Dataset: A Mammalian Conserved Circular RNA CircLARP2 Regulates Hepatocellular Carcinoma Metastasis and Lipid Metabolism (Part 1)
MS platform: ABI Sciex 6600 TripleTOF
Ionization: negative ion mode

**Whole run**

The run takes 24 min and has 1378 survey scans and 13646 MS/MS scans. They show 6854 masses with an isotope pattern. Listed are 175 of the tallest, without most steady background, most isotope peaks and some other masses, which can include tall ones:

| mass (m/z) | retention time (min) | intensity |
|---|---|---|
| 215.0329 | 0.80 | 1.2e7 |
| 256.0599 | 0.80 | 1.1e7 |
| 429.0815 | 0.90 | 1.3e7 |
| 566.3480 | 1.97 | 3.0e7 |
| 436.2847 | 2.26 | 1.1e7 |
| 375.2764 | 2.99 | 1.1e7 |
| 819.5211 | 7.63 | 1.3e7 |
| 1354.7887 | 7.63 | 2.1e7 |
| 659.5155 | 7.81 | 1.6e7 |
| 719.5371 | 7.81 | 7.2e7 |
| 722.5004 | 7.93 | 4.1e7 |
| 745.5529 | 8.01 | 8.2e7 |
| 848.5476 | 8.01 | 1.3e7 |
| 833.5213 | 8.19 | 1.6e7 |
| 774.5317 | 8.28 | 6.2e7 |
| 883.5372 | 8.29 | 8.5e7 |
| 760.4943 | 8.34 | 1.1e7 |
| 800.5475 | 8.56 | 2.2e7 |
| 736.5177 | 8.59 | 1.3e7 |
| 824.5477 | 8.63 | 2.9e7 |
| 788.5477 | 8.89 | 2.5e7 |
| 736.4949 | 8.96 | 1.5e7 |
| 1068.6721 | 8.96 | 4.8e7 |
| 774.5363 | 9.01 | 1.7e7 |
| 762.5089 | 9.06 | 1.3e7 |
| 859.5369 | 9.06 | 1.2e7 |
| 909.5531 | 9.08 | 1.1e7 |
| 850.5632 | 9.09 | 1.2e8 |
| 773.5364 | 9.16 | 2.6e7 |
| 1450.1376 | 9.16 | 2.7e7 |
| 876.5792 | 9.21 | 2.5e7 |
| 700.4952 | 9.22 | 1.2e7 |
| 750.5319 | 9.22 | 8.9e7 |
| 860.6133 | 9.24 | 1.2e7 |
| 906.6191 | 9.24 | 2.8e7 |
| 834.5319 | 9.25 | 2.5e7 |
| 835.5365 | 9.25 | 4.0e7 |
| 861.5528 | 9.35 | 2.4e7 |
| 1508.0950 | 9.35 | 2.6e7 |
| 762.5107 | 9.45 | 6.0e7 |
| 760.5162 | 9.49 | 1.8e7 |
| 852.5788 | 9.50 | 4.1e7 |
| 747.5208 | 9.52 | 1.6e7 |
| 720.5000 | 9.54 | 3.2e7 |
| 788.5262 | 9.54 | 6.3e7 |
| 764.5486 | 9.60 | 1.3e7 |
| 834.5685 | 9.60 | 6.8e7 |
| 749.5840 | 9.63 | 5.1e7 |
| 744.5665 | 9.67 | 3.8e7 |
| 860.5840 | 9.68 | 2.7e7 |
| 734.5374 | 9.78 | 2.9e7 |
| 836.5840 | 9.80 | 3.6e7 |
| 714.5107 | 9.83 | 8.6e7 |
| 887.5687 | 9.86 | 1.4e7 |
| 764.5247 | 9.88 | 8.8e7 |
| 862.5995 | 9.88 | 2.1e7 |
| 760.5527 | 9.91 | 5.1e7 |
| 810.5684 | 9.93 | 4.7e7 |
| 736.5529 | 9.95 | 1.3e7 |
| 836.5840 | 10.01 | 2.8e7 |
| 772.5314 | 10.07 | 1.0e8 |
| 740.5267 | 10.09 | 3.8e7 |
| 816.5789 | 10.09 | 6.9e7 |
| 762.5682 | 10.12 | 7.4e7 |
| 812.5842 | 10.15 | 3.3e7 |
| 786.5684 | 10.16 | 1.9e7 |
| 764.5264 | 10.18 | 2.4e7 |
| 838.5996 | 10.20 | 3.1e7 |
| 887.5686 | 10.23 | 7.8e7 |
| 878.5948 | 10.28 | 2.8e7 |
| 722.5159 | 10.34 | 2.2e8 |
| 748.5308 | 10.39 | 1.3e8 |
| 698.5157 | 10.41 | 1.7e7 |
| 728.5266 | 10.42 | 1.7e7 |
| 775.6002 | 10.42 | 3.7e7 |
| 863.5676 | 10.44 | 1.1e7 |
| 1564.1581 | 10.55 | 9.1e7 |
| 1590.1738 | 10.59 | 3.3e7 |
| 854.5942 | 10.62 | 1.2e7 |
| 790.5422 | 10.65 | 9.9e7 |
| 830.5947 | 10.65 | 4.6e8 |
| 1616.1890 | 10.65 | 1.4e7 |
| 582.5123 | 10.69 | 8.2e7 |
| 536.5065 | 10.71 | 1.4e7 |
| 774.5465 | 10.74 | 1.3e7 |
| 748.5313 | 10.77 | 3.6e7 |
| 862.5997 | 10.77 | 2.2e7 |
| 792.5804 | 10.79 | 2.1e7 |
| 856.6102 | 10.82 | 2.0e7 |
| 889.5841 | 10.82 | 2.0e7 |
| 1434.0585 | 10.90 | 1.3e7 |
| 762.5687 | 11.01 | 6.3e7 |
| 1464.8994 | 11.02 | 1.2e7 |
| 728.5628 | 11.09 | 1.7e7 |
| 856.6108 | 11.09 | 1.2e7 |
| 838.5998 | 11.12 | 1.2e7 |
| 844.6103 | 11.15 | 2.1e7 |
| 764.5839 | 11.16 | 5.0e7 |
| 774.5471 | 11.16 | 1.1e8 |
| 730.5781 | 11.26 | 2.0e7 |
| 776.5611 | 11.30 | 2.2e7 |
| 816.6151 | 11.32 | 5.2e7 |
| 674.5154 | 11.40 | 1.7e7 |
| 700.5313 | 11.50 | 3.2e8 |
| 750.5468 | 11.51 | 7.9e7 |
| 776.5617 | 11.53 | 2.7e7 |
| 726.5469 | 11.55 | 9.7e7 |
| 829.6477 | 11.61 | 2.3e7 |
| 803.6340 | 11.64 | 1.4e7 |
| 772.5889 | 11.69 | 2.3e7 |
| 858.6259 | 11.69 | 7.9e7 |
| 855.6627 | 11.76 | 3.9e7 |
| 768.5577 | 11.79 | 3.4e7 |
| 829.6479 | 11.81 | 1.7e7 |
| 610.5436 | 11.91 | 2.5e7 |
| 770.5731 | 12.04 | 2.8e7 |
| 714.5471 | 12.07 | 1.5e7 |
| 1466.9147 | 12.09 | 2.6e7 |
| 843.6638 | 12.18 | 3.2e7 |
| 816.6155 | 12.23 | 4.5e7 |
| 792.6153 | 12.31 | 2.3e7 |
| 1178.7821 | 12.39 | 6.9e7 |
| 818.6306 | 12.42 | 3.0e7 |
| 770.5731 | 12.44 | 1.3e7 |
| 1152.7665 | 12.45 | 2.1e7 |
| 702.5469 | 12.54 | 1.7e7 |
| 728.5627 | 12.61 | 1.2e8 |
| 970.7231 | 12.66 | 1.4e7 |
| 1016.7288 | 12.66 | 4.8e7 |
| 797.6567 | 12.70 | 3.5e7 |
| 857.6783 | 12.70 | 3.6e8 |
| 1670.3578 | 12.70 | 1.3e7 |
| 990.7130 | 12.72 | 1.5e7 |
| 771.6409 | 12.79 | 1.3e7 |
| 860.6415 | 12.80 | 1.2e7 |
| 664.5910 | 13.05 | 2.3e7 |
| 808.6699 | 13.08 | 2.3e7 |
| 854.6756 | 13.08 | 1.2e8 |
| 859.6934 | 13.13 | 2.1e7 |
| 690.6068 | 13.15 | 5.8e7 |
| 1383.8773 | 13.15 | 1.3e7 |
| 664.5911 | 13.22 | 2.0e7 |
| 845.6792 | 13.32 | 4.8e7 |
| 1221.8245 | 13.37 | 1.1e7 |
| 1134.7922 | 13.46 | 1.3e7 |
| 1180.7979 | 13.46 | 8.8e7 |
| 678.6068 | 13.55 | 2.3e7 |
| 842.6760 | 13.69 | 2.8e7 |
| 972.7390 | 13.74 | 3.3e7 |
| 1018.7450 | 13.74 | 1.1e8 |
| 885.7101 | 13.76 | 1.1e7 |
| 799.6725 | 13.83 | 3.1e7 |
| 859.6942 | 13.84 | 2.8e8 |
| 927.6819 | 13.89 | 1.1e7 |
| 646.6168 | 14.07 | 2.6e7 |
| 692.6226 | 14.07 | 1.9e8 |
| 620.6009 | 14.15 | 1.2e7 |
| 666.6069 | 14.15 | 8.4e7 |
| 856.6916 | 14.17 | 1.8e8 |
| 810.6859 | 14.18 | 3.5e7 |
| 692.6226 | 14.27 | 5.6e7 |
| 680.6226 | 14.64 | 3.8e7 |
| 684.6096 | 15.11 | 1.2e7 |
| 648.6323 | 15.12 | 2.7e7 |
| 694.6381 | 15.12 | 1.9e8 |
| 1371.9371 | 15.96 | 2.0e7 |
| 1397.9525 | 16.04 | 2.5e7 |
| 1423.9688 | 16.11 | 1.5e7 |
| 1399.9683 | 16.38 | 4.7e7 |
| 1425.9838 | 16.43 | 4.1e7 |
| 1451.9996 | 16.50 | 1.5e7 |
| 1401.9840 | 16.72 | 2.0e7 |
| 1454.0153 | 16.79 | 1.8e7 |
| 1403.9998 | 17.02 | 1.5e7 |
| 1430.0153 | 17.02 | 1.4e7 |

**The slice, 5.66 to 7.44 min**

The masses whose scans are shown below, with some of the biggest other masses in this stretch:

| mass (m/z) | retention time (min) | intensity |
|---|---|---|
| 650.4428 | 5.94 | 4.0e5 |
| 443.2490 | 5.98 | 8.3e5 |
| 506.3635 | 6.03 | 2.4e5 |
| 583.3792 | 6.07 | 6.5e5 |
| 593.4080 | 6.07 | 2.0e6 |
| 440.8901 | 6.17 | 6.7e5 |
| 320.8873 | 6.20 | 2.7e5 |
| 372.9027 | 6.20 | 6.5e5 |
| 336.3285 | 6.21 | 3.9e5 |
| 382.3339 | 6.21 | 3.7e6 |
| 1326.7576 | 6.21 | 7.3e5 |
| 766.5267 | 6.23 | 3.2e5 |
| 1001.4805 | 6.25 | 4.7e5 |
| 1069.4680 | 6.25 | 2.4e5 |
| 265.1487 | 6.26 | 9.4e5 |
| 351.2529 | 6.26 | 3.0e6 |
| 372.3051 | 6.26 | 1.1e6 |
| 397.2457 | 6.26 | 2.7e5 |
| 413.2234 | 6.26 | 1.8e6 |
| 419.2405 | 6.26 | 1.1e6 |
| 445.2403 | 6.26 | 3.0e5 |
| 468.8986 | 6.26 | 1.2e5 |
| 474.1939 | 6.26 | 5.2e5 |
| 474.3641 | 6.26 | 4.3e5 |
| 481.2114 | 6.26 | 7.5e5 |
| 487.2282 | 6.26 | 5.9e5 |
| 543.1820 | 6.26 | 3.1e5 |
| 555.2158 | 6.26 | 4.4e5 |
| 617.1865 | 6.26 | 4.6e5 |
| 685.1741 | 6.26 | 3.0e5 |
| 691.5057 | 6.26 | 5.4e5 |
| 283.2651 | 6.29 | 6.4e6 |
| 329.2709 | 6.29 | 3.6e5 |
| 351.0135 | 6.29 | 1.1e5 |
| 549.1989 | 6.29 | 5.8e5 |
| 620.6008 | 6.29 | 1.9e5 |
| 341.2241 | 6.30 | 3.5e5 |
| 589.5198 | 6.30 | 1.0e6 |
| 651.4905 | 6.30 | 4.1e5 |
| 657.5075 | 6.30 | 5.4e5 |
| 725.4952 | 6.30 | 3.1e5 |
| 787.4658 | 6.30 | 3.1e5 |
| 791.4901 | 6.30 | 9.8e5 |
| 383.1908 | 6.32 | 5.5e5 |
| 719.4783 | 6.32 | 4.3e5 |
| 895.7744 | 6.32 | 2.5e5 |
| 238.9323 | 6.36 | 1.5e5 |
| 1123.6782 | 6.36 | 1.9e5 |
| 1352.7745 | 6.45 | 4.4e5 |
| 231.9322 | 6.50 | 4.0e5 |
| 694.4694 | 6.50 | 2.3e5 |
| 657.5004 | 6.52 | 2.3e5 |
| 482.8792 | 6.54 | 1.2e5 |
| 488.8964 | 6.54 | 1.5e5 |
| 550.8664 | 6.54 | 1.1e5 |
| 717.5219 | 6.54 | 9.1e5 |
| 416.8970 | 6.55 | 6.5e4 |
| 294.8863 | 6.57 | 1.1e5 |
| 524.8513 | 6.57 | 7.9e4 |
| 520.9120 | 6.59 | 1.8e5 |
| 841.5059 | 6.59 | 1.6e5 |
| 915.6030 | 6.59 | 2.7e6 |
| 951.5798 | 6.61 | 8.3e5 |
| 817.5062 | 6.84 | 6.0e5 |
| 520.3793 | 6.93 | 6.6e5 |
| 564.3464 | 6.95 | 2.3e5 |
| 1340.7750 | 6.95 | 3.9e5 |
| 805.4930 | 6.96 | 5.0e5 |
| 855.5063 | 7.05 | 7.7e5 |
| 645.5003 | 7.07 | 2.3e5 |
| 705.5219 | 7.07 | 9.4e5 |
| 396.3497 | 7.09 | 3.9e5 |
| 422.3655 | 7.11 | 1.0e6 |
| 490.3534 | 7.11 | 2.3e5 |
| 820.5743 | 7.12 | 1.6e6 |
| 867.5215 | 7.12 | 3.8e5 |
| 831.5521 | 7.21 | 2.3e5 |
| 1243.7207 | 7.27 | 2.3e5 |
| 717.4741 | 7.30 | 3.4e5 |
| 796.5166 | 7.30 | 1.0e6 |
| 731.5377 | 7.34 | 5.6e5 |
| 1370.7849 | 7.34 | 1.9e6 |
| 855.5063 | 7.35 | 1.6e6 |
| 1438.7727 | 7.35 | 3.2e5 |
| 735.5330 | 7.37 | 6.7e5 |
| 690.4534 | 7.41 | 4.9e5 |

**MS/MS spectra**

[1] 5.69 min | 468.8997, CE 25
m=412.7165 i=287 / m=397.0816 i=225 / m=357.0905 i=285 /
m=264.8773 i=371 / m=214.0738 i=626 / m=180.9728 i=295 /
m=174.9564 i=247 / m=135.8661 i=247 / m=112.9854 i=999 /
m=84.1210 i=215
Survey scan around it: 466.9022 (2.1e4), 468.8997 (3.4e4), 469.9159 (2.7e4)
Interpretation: Likely inorganic or metal-containing ion.

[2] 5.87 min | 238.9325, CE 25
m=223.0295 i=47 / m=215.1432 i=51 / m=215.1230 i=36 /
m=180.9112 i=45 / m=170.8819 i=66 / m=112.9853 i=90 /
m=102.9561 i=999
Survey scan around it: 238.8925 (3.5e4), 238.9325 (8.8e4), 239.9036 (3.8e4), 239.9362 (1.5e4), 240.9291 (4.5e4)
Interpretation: Likely inorganic or metal-containing ion.

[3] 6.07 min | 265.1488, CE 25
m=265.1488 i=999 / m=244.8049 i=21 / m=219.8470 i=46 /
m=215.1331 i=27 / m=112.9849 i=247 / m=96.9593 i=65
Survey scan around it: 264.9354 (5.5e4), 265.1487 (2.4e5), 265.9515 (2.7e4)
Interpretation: Ion formula probably C12H25O4S-.

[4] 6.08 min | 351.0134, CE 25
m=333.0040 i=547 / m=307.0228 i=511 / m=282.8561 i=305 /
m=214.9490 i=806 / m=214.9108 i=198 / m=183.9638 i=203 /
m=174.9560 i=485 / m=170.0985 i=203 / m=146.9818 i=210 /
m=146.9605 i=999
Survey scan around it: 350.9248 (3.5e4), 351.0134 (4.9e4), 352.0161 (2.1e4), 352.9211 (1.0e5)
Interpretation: Losses from the precursor: CO2 to 307.0228. No formula scored well. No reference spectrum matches.

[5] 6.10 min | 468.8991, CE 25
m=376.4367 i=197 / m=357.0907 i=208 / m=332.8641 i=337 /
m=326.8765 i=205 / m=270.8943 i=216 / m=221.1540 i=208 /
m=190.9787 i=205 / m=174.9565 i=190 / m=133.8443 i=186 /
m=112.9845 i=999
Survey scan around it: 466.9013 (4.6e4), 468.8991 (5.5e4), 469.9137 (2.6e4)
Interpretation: Likely inorganic or metal-containing ion.

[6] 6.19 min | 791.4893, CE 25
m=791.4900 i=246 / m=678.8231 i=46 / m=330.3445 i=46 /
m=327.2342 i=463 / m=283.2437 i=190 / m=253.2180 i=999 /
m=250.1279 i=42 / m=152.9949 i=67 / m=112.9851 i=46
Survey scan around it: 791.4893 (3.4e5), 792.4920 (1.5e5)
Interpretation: [M-H]- of PG 16:1_22:6, C44H73O10P (rule-based lipid annotation). Chain lengths come from the fragments; sn-positions and double-bond positions are open.

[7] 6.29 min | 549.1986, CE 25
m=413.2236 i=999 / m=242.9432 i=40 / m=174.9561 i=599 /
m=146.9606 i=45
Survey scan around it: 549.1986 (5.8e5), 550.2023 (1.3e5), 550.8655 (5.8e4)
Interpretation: Tentative formulas, best first: C21H34N4O11P-, score 0.08. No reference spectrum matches.

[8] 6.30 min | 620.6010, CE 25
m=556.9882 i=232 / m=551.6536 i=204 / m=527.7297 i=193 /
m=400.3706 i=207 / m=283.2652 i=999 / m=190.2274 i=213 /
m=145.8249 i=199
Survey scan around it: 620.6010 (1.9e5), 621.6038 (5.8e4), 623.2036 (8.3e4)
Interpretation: Ion formula probably C40H78NO3-. Much of the strong signal is not assigned to this ion.

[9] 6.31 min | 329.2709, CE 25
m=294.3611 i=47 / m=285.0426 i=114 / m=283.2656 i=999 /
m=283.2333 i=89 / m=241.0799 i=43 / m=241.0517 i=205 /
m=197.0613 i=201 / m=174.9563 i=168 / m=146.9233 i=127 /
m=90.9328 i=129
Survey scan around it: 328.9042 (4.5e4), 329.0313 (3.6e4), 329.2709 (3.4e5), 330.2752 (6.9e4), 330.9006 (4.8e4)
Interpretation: Composition C19H37O4-; not identified further. Likely class: Fatty Acyls.

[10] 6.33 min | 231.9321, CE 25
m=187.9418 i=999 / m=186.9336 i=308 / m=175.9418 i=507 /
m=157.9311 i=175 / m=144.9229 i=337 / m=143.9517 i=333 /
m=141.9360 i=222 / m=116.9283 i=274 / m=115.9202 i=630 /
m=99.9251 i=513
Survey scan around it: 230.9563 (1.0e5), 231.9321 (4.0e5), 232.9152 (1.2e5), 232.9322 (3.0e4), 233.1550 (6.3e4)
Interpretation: Likely inorganic or metal-containing ion.

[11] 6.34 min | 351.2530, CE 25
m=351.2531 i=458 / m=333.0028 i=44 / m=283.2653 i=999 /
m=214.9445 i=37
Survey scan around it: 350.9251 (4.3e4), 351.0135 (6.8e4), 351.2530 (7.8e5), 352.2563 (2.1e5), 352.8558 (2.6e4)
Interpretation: Composition C19H36NaO4-; not identified further. This ion alone may not settle the call.

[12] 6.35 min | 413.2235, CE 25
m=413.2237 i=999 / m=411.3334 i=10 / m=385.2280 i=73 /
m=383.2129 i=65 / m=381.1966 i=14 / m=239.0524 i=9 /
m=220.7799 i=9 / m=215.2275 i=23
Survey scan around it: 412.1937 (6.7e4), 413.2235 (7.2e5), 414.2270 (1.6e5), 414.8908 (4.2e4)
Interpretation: Losses from the precursor: CO to 385.2280, CH2O to 383.2129, CH4O to 381.1966. No formula scored well. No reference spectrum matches.

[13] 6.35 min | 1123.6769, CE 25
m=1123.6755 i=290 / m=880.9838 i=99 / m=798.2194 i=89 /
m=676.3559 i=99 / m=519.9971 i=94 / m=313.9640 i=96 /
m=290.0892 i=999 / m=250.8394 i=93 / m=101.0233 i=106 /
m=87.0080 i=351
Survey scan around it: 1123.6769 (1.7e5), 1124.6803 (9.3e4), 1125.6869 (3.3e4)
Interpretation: Likely formula C55H100N2O21 ([M-H]-, ion C55H99N2O21-). This scan alone may not settle the call.
Possible structures for C55H100N2O21 [M-H]- (probability): GM3 d20:1/12:0, CCCCCCCCCCCCCCCC=CC(O)C(COC1OC(CO)C(OC2OC(CO)C(O)C(OC3(C(=O)O)CC(O)C(NC(C)=O)C(C(O)C(O)CO)O3)C2O)C(O)C1O)NC(=O)CCCCCCCCCCC (0.25) | GM3 d18:1/14:0, CCCCCCCCCCCCCC=CC(O)C(COC1OC(CO)C(OC2OC(CO)C(O)C(OC3(C(=O)O)CC(O)C(NC(C)=O)C(C(O)C(O)CO)O3)C2O)C(O)C1O)NC(=O)CCCCCCCCCCCCC (0.16) | GM3 d18:0/14:1, CCCCC=CCCCCCCCC(=O)NC(COC1OC(CO)C(OC2OC(CO)C(O)C(OC3(C(=O)O)CC(O)C(NC(C)=O)C(C(O)C(O)CO)O3)C2O)C(O)C1O)C(O)CCCCCCCCCCCCCCC (0.10) | not listed (0.49)

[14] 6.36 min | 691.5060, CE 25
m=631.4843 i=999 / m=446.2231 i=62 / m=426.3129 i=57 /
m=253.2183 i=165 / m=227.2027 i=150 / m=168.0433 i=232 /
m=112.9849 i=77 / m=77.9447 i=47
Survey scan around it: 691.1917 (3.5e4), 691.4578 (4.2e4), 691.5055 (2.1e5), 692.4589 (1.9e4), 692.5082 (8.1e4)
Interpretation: Fragments are those of a sphingomyelin. Mass fits SM 30:1;O2, C35H71N2O6P, as [M+HCOO]-.

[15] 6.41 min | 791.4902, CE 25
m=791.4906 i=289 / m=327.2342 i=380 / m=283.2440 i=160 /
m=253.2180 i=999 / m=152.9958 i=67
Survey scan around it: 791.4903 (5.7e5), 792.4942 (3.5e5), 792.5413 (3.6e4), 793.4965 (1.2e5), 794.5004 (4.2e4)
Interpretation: Assigned product ions: 327.2342 C22H31O2-, 283.2440 C21H31-, 253.2180 C16H29O2-, 152.9958 C3H6O5P-. PG 16:1_22:6, C44H73O10P, [M-H]-; phosphatidylglycerol (or its isomer BMP) by its class-specific fragments.

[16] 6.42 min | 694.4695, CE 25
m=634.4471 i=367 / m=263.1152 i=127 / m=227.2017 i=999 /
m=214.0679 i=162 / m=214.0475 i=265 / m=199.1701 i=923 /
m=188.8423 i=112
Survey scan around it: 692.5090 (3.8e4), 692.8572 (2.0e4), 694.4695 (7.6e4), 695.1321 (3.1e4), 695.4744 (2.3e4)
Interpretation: Fragments: 634.4471 C33H65NO8P-, 227.2017 C14H27O2-, 199.1701 C12H23O2-. Lipid: PC 12:0_14:0 (C34H68NO8P, [M+HCOO]-).

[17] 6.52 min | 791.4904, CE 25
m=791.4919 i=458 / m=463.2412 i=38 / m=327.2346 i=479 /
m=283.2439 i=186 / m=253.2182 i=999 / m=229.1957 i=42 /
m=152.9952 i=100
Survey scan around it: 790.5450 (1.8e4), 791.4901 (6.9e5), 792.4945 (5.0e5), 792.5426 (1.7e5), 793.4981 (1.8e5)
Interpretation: Fragments: 327.2346 C22H31O2-, 283.2439 C21H31-, 253.2182 C16H29O2-. Level 3: PG 16:1_22:6 | C44H73O10P | [M-H]-.

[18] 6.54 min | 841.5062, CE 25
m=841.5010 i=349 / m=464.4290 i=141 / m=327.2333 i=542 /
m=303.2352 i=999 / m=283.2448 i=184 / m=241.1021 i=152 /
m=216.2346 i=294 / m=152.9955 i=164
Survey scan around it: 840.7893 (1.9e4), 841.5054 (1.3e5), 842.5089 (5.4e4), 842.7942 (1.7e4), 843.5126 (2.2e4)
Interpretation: Fragments: 327.2333 C22H31O2-, 283.2448 C21H31-, 241.1021 C19H13-, 152.9955 C3H6O5P-. PG 20:4_22:6, C48H75O10P, [M-H]-; phosphatidylglycerol (or its isomer BMP) by its class-specific fragments.

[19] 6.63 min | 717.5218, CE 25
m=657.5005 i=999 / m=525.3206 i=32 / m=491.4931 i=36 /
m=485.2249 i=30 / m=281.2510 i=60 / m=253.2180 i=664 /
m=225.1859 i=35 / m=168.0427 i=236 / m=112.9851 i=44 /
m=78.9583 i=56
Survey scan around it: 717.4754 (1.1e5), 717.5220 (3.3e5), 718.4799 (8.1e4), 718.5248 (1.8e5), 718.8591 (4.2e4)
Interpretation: Assigned ions: 657.5005 C36H70N2O6P-, 253.2180 C16H29O2-. Lipid: SM 32:2;O2 (C37H73N2O6P, [M+HCOO]-).

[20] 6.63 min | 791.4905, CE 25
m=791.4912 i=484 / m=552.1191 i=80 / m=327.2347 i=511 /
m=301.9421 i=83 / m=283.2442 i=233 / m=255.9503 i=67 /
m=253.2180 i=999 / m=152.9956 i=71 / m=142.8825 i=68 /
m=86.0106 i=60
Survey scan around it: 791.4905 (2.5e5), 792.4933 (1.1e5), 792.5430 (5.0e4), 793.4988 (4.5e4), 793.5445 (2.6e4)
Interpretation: Assigned product ions: 327.2347 C22H31O2-, 283.2442 C21H31-, 253.2180 C16H29O2-, 152.9956 C3H6O5P-. The fragments point to phosphatidylglycerol (or its isomer BMP): PG 16:1_22:6, C44H73O10P, [M-H]-.

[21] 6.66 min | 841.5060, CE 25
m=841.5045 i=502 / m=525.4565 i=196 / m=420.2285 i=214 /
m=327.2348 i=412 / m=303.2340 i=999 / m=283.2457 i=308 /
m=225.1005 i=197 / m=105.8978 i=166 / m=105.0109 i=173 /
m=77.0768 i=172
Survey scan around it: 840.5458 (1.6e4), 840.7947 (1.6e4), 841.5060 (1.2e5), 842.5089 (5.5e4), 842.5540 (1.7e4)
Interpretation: Likely formula C48H75O10P ([M-H]-, ion C48H74O10P-). Likely class: Glycerophospholipids.

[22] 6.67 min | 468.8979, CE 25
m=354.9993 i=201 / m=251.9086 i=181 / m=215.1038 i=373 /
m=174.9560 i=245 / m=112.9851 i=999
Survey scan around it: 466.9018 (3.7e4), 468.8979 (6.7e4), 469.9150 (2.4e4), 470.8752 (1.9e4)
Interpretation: Likely inorganic or metal-containing ion.

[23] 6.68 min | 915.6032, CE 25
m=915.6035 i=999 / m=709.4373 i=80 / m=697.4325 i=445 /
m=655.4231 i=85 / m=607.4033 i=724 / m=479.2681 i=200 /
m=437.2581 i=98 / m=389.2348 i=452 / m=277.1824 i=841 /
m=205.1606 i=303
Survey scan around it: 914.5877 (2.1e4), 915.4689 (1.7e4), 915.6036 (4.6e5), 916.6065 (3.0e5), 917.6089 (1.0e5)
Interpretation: Assigned ions: 607.4033 C38H55O6-, 277.1824 C17H25O3-. Tentatively CC(C)(C)c1cc(CCC(=O)OCC(CO)(COC(=O)CCc2cc(C(C)(C)C)c(O)c(C(C)(C)C)c2)COC(=O)CCc2cc(C(C)(C)C)c(O)c(C(C)(C)C)c2)cc(C(C)(C)C)c1O (C56H84O10, [M-H]-).
Possible structures for C56H84O10 [M-H]- (probability): CC(C)(C)c1cc(CCC(=O)OCC(CO)(COC(=O)CCc2cc(C(C)(C)C)c(O)c(C(C)(C)C)c2)COC(=O)CCc2cc(C(C)(C)C)c(O)c(C(C)(C)C)c2)cc(C(C)(C)C)c1O (0.62) | not listed (0.38)

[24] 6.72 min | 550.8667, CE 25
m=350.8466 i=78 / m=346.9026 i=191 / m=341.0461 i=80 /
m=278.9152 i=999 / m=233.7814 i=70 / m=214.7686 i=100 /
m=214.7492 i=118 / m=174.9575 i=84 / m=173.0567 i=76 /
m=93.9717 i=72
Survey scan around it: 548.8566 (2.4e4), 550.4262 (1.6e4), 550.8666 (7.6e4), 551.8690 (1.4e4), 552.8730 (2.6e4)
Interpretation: Likely inorganic or metal-containing ion. This scan alone may not settle the call.

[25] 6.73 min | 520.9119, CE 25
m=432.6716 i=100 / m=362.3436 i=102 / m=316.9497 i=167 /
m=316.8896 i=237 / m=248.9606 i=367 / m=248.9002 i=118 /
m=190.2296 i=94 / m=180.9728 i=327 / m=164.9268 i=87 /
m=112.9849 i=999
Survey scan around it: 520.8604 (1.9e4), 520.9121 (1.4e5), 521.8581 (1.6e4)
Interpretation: Likely inorganic or metal-containing ion.

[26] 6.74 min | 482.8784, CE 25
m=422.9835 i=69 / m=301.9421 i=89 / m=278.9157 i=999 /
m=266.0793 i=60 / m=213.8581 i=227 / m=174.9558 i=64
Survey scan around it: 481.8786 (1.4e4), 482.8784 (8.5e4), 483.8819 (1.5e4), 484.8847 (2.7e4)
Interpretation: Likely inorganic or metal-containing ion.

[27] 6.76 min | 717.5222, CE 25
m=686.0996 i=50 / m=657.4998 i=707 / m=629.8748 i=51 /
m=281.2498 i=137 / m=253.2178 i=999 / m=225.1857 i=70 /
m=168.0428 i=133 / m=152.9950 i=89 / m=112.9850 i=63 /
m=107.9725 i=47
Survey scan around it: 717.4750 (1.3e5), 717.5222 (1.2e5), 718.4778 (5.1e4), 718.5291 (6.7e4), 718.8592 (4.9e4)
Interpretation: Assigned ions: 657.4998 C36H70N2O6P-, 281.2498 C18H33O2-, 253.2178 C16H29O2-, 168.0428 C4H11NO4P-. Lipid SM 32:2;O2 (C37H73N2O6P, [M+HCOO]-); chains and positions are not fixed.

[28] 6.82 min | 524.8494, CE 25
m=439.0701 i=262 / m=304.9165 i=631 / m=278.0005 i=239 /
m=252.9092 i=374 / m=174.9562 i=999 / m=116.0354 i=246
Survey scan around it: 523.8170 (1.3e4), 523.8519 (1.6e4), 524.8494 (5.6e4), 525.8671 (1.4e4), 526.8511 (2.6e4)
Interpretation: Likely inorganic or metal-containing ion. This scan alone may not settle the call.

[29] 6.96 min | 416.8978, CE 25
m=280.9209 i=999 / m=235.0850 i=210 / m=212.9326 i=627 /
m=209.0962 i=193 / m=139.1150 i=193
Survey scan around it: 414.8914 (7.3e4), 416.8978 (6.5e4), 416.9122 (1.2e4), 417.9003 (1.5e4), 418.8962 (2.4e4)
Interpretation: Likely inorganic or metal-containing ion. This scan alone may not settle the call.

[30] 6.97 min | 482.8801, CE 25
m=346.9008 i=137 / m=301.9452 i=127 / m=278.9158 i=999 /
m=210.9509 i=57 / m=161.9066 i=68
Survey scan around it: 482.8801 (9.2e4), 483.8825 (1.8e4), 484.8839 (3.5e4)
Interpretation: Likely inorganic or metal-containing ion. This scan alone may not settle the call.

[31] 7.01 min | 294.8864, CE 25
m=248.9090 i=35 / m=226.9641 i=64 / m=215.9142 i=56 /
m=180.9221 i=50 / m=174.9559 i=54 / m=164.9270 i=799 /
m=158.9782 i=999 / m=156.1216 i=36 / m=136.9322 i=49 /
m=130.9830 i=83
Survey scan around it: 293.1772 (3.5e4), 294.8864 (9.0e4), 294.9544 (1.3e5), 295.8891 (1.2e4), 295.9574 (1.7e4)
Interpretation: Likely inorganic or metal-containing ion. The spectrum may be mixed.

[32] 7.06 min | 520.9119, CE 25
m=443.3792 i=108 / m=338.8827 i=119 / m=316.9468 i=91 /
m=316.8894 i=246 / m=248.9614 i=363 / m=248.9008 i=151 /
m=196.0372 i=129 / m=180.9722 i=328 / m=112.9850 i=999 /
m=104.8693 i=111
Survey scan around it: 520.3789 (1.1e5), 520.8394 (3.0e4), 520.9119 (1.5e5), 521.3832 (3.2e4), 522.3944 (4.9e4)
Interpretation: Likely inorganic or metal-containing ion.

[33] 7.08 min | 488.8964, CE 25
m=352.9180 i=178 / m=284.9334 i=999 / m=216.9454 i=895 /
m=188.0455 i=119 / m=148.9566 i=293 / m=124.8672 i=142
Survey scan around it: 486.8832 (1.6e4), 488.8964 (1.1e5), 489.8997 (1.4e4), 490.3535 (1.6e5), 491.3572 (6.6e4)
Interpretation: Likely inorganic or metal-containing ion.

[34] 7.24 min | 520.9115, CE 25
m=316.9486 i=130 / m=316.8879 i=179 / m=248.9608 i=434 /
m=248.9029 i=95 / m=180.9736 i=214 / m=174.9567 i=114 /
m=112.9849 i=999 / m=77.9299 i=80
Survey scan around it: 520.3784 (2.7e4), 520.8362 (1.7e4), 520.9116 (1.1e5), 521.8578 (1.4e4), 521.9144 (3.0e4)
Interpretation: Likely inorganic or metal-containing ion.

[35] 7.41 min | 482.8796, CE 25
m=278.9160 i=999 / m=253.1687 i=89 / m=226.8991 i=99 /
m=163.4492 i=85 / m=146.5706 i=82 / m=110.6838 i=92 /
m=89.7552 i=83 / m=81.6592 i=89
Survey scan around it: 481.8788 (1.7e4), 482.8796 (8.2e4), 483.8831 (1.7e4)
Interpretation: Likely inorganic or metal-containing ion. This scan alone may not settle the call.

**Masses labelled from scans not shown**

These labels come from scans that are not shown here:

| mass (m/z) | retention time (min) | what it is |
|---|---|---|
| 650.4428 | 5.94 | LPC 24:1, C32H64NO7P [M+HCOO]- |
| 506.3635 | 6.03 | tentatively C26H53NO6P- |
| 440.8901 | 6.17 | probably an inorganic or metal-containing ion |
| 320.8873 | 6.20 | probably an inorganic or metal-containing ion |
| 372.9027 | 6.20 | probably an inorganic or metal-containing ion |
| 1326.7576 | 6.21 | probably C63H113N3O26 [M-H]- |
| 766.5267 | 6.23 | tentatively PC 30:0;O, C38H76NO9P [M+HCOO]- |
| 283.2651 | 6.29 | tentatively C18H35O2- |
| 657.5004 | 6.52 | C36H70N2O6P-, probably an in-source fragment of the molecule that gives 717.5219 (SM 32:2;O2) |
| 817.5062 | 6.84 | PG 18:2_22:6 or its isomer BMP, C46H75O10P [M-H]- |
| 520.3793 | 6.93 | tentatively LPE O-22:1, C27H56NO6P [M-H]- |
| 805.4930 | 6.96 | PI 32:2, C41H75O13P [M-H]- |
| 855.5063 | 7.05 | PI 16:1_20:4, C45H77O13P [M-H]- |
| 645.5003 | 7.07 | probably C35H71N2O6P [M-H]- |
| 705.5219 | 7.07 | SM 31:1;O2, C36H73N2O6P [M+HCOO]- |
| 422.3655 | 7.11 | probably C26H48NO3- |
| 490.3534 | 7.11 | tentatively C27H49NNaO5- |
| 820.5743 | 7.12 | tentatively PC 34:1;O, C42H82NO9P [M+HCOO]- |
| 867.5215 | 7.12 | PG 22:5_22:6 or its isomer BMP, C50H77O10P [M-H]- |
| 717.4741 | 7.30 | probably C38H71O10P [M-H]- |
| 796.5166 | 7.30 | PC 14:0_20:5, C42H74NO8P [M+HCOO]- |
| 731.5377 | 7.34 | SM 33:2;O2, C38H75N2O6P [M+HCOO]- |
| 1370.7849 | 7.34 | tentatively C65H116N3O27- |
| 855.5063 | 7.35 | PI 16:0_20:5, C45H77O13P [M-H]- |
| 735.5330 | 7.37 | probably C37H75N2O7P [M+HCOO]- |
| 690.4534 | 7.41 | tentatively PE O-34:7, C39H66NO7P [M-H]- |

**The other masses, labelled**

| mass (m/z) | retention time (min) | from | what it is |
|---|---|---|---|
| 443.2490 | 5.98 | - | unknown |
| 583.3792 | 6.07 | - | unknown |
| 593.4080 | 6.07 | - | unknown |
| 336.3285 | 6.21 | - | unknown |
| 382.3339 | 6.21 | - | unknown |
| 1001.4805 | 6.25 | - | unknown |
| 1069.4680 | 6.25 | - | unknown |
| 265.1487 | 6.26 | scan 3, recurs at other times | tentatively C12H25O4S- (perhaps background, or a peak's tail) |
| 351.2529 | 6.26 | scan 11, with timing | probably [M-H+HCOONa]- of the molecule that gives 283.2651 (tentatively C18H36O2) |
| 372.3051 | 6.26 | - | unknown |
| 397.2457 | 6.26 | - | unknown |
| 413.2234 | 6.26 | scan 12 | unknown |
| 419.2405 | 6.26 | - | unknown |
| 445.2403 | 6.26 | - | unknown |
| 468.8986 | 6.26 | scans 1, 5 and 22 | probably an inorganic or metal-containing ion |
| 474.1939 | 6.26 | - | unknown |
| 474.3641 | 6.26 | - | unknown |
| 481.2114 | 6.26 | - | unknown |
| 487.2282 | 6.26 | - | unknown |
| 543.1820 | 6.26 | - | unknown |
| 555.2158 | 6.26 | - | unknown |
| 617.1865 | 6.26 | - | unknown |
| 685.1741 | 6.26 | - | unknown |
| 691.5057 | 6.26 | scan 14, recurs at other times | SM 30:1;O2, C35H71N2O6P [M+HCOO]- (perhaps background, or a peak's tail) |
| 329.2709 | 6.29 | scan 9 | C19H37O4- |
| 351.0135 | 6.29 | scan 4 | unknown |
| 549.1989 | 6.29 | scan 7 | unknown |
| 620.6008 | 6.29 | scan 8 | tentatively C40H78NO3- (the spectrum may be mixed) |
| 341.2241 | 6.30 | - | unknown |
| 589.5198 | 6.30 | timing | probably [2M+Na-2H]- of the molecule that gives 283.2651 (tentatively C18H36O2) |
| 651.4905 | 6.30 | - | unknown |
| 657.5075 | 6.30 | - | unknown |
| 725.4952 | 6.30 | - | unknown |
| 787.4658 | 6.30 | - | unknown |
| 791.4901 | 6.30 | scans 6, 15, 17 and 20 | PG 16:1_22:6 or its isomer BMP, C44H73O10P [M-H]- |
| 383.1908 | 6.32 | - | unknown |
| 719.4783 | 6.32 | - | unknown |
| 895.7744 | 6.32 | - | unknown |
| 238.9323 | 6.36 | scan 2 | probably an inorganic or metal-containing ion |
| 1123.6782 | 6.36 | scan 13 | probably C55H100N2O21 [M-H]- |
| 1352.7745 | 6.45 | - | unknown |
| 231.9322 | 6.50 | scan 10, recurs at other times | probably an inorganic or metal-containing ion (perhaps background, or a peak's tail) |
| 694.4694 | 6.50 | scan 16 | PC 12:0_14:0, C34H68NO8P [M+HCOO]- |
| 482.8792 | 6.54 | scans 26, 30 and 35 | probably an inorganic or metal-containing ion |
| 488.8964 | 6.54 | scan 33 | probably an inorganic or metal-containing ion |
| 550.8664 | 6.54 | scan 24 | probably an inorganic or metal-containing ion |
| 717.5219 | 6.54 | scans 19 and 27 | SM 32:2;O2, C37H73N2O6P [M+HCOO]- |
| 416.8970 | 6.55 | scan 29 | probably an inorganic or metal-containing ion |
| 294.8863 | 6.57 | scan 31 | probably an inorganic or metal-containing ion |
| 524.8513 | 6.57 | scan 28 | probably an inorganic or metal-containing ion |
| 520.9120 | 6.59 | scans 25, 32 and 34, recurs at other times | probably an inorganic or metal-containing ion (perhaps background, or a peak's tail) |
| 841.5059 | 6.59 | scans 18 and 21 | PG 20:4_22:6 or its isomer BMP, C48H75O10P [M-H]- |
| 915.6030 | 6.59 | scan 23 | tentatively CC(C)(C)c1cc(CCC(=O)OCC(CO)(COC(=O)CCc2cc(C(C)(C)C)c(O)c(C(C)(C)C)c2)COC(=O)CCc2cc(C(C)(C)C)c(O)c(C(C)(C)C)c2)cc(C(C)(C)C)c1O, C56H84O10 [M-H]-, usually a lab contaminant |
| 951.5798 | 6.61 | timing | probably [M+Cl]- of the molecule that gives 915.6030 (C56H84O10), usually a lab contaminant |
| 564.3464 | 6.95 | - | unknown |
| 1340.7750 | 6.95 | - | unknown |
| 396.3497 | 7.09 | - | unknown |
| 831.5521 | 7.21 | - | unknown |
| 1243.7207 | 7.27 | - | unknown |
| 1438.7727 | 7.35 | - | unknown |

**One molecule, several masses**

- At 6.29 min, 3 masses probably come from one molecule, C18H36O2: 283.2651 [M-H]-, 351.2529 [M-H+HCOONa]- and 589.5198 [2M+Na-2H]-.
- At 6.54 min, 2 masses probably come from one molecule, SM 32:2;O2 (C37H73N2O6P): 717.5219 [M+HCOO]- and 657.5004 fragment.
- At 6.59 min, 2 masses probably come from one molecule, tentatively CC(C)(C)c1cc(CCC(=O)OCC(CO)(COC(=O)CCc2cc(C(C)(C)C)c(O)c(C(C)(C)C)c2)COC(=O)CCc2cc(C(C)(C)C)c(O)c(C(C)(C)C)c2)cc(C(C)(C)C)c1O (C56H84O10), usually a lab contaminant: 915.6030 [M-H]- and 951.5798 [M+Cl]-.